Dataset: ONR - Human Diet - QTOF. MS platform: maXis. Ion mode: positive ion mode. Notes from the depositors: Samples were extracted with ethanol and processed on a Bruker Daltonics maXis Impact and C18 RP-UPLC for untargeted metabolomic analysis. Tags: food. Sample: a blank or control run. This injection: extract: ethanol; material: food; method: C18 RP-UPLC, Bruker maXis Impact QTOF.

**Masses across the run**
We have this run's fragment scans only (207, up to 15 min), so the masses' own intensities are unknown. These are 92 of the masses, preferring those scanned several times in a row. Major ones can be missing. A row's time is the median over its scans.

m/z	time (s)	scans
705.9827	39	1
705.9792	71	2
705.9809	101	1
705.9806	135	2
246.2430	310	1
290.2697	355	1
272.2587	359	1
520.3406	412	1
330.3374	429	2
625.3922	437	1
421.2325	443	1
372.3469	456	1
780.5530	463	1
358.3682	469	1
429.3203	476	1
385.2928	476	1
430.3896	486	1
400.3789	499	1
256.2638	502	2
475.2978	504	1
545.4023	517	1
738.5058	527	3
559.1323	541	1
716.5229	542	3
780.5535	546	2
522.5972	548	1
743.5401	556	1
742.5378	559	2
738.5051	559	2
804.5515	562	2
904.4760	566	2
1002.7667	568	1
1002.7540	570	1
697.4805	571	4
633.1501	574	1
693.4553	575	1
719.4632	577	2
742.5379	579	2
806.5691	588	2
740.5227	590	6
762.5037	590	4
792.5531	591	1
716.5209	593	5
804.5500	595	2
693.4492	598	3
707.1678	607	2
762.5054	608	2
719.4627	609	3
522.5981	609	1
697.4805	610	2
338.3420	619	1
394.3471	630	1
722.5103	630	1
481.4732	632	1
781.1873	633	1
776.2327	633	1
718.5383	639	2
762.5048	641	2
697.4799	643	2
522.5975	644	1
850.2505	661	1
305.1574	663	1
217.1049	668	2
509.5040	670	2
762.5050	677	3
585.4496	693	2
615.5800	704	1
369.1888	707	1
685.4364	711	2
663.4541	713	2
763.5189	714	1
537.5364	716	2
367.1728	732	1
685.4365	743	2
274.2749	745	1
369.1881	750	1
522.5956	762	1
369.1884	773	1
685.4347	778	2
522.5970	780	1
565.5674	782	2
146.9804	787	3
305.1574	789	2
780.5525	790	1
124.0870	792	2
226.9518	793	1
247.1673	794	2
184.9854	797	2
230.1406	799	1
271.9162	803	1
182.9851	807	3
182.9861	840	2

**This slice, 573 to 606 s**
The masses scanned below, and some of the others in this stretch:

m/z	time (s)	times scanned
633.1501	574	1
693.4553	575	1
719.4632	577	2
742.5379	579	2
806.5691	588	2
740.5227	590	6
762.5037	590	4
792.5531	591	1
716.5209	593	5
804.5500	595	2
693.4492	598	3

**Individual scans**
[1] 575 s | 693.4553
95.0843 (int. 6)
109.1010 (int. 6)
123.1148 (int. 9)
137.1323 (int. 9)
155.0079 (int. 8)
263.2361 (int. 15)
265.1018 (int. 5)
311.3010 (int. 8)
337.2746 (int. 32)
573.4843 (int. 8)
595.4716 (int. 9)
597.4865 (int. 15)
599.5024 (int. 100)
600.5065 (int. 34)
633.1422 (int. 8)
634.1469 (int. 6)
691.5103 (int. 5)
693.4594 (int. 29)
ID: Composition C37H66NaO10+; not identified further. A better scan would help confirm this. Much of the strong signal is not assigned to this ion.

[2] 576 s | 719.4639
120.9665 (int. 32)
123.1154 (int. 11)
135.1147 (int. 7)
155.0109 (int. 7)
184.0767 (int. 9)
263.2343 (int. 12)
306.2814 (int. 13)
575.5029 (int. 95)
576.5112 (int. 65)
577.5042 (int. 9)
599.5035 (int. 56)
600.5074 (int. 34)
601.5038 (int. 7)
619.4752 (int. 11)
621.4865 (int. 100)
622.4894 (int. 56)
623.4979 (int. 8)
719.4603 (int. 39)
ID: Ion formula probably C39H69NaO8P+. Estimated probability 0.64.
Fragment ions: 719.4603: C39H69NaO8P+ precursor; 621.4865: C39H66NaO4+ loss of H3PO4; 599.5035: C37H68NaO4+; 263.2343: C16H32NaO+

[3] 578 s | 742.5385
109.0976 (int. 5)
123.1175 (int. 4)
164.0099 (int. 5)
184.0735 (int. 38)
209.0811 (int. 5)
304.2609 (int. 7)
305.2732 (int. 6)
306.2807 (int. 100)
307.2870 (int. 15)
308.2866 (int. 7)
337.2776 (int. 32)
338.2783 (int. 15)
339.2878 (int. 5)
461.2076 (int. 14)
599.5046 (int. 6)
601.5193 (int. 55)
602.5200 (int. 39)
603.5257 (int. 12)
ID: Composition C41H77NO8P+; not identified further. Estimated probability 0.99.
Fragment ions: 601.5193: C39H69O4+; 599.5046: C39H67O4+; 337.2776: C24H35N+•; 209.0811: C11H13O4+; 184.0735: C5H15NO4P+; 164.0099: C4H7NO4P+; 123.1175: C9H15+

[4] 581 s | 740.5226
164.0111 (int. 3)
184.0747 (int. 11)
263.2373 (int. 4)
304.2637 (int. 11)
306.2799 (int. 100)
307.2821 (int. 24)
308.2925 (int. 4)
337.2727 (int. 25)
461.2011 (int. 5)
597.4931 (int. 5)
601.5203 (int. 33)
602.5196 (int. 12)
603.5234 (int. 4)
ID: Likely LNAPE 18:2/N-18:2, CCCCCC=CCC=CCCCCCCCC(=O)NCCOP(=O)(O)OCC(O)COC(=O)CCCCCCCC=CCC=CCCCCC or a close isomer (C41H74NO8P, [M+H]+). Estimated probability 0.76.
Fragment ions: 601.5203: C39H69O4+; 337.2727: C21H37O3+; 306.2799: C20H36NO+; 304.2637: C20H34NO+; 263.2373: C18H31O+

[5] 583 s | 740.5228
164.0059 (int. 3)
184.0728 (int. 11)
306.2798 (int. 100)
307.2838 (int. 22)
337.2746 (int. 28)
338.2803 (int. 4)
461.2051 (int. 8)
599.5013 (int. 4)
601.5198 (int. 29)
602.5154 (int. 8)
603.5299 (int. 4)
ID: Likely LNAPE 18:2/N-18:2, CCCCCC=CCC=CCCCCCCCC(=O)NCCOP(=O)(O)OCC(O)COC(=O)CCCCCCCC=CCC=CCCCCC or a close isomer (C41H74NO8P, [M+H]+). Estimated probability 0.76. Class: Glycerophospholipids.
Fragment ions: 602.5154: C38H68NO4+; 601.5198: C39H69O4+; 599.5013: C39H67O4+; 337.2746: C21H37O3+; 306.2798: C20H36NO+; 184.0728: C5H15NO4P+

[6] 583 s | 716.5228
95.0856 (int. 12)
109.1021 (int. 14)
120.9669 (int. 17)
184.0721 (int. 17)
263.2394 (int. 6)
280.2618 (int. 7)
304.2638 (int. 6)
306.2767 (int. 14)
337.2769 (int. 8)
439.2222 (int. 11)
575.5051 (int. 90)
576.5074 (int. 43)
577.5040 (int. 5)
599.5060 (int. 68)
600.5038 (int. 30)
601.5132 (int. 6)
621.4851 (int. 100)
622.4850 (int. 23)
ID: Composition C39H75NO8P+; not identified further. A better scan would help confirm this. Estimated probability 0.95.
Fragment ions: 621.4851: C34H70O7P+ loss of C5H5NO; 575.5051: C37H67O4+; 304.2638: C20H34NO+; 109.1021: C8H13+; 95.0856: C7H11+

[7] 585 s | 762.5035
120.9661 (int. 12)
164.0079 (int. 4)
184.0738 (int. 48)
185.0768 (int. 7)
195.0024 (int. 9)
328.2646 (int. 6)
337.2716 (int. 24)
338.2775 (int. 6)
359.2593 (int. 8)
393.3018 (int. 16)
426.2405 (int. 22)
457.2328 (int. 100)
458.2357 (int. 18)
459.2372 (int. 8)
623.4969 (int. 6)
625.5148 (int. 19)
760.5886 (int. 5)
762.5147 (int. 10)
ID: Elutes with scan 4, and together they fit one molecule, C41H74NO8P, as [M+H]+ there and [M+Na]+ here. That would make the ion C41H74NNaO8P+.
Fragment ions: 625.5148: C39H70NaO4+; 457.2328: C21H39NaO7P+; 426.2405: C22H37NO5P+; 393.3018: C24H41O4+; 359.2593: C23H35O3+; 337.2716: C19H38NaO3+; 328.2646: C22H34NO+; 195.0024: C3H9NaO6P+; 164.0079: C2H8NNaO4P+

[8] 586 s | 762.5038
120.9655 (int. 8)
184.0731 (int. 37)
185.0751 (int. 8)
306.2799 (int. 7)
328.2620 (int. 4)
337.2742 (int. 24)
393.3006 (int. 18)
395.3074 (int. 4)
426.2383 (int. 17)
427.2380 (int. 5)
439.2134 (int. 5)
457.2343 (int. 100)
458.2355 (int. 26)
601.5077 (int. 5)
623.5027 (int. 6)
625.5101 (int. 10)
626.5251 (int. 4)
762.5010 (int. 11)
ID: Appears at about the same time as scan 4, and together they fit one molecule, C41H74NO8P, as [M+H]+ there and [M+Na]+ here. So this ion is probably C41H74NNaO8P+.
Fragment ions: 762.5010: C41H74NNaO8P+ precursor; 427.2380: C24H37NaO3P+; 426.2383: C20H38NNaO5P+; 393.3006: C24H41O4+; 337.2742: C21H37O3+; 328.2620: C20H35NNaO+; 306.2799: C20H36NO+

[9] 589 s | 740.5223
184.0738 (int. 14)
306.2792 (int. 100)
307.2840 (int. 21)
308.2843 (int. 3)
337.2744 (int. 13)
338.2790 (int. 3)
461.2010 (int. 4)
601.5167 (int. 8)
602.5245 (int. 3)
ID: Ion C41H75NO8P+, likely [M+H]+ of C41H74NO8P; structure open. Estimated probability 0.98.
Fragment ions: 337.2744: C21H37O3+; 306.2792: C20H36NO+; 184.0738: C5H15NO4P+

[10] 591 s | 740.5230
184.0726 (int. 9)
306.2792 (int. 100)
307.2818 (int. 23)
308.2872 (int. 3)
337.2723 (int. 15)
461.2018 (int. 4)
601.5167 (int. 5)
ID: Ion C41H75NO8P+, likely [M+H]+ of C41H74NO8P; structure open. Estimated probability 0.98.
Fragment ions: 306.2792: C20H36NO+; 184.0726: C5H15NO4P+

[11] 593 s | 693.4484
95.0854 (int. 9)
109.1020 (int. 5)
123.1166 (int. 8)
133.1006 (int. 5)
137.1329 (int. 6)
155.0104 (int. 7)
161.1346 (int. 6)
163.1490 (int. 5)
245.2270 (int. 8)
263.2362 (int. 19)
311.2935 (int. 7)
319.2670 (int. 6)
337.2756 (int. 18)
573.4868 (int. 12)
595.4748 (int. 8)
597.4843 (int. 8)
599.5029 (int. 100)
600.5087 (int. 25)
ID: Ion formula probably C37H67NaO8P+. Much of the strong signal is not assigned to this ion.

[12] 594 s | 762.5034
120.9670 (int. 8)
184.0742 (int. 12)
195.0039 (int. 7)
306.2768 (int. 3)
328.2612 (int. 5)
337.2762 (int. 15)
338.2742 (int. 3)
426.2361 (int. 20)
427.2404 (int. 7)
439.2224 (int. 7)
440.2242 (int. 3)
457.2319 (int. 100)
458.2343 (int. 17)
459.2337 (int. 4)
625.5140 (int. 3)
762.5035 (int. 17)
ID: This mass peaks at the same time as that of scan 4, and together they fit one molecule, C41H74NO8P, as [M+H]+ there and [M+Na]+ here. [M+Na]+ of C41H74NO8P; a weak lead is LNAPE 18:2/N-18:2, CCCCCC=CCC=CCCCCCCCC(=O)NCCOP(=O)(O)OCC(O)COC(=O)CCCCCCCC=CCC=CCCCCC or something close to it. Estimated probability 0.67.
Fragment ions: 762.5035: C41H74NNaO8P+ precursor; 457.2319: C21H39NaO7P+; 439.2224: C21H37NaO6P+; 337.2762: C24H35N+•; 328.2612: C20H35NNaO+; 195.0039: C3H9NaO6P+

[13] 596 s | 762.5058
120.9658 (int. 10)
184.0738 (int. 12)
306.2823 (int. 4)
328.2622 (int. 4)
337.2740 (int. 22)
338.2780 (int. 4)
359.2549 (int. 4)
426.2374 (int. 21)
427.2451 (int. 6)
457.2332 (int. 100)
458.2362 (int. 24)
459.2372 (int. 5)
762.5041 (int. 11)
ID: This mass peaks at the same time as that of scan 4, and together they fit one molecule, C41H74NO8P, as [M+H]+ there and [M+Na]+ here. [M+Na]+ of C41H74NO8P; a weak lead is LNAPE 18:2/N-18:2, CCCCCC=CCC=CCCCCCCCC(=O)NCCOP(=O)(O)OCC(O)COC(=O)CCCCCCCC=CCC=CCCCCC or something close to it. Estimated probability 0.67.
Fragment ions: 762.5041: C41H74NNaO8P+ precursor; 457.2332: C21H39NaO7P+; 426.2374: C20H38NNaO5P+; 337.2740: C21H37O3+; 328.2622: C20H35NNaO+

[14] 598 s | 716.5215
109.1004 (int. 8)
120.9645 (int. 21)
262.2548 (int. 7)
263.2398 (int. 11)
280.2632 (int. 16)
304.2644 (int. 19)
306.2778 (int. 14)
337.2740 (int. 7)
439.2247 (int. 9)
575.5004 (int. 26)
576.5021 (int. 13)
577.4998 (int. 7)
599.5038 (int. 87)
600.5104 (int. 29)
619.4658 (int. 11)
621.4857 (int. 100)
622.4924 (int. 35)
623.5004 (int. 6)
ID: Ion formula probably C39H75NO8P+. Estimated probability 0.59.
Fragment ions: 623.5004: C34H72O7P+ loss of C5H3NO; 621.4857: C34H70O7P+ loss of C5H5NO; 600.5104: C35H71NO4P+; 337.2740: C21H37O3+; 304.2644: C20H34NO+; 280.2632: C18H34NO+; 109.1004: C8H13+

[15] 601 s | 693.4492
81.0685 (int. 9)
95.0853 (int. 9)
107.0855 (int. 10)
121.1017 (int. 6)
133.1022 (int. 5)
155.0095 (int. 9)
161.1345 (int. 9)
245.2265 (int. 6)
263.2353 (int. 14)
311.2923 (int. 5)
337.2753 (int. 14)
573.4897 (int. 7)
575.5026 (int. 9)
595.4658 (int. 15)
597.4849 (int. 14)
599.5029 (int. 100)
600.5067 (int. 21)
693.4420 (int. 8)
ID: Ion formula probably C37H67NaO8P+. Another ion of the same compound would help confirm this. Much of the strong signal is not assigned to this ion.

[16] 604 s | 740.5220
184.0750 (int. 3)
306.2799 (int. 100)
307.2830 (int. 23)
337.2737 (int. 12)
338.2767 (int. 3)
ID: Likely LNAPE 18:2/N-18:2, CCCCCC=CCC=CCCCCCCCC(=O)NCCOP(=O)(O)OCC(O)COC(=O)CCCCCCCC=CCC=CCCCCC or a close isomer (C41H74NO8P, [M+H]+). Estimated probability 0.74.
Fragment ions: 337.2737: C21H37O3+; 306.2799: C20H36NO+

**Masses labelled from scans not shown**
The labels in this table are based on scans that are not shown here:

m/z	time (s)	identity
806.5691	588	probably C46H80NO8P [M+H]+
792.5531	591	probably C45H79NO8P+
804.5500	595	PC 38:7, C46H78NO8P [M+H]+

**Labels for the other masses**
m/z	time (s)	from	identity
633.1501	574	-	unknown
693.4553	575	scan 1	probably C37H66NaO10+ (the spectrum may be mixed)
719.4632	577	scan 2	tentatively C39H69NaO8P+
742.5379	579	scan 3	C41H77NO8P+
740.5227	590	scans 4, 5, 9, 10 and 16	likely LNAPE 18:2/N-18:2 or an isomer, C41H74NO8P [M+H]+
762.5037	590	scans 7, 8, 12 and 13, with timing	probably [M+Na]+ of the molecule that gives 740.5227 (likely LNAPE 18:2/N-18:2 or an isomer)
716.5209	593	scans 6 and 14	probably C39H75NO8P+
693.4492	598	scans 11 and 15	tentatively C37H67NaO8P+ (the spectrum may be mixed)

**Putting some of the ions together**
- At 590 s, 2 masses probably come from one molecule, likely LNAPE 18:2/N-18:2 or an isomer (C41H74NO8P): 740.5227 [M+H]+ and 762.5037 [M+Na]+.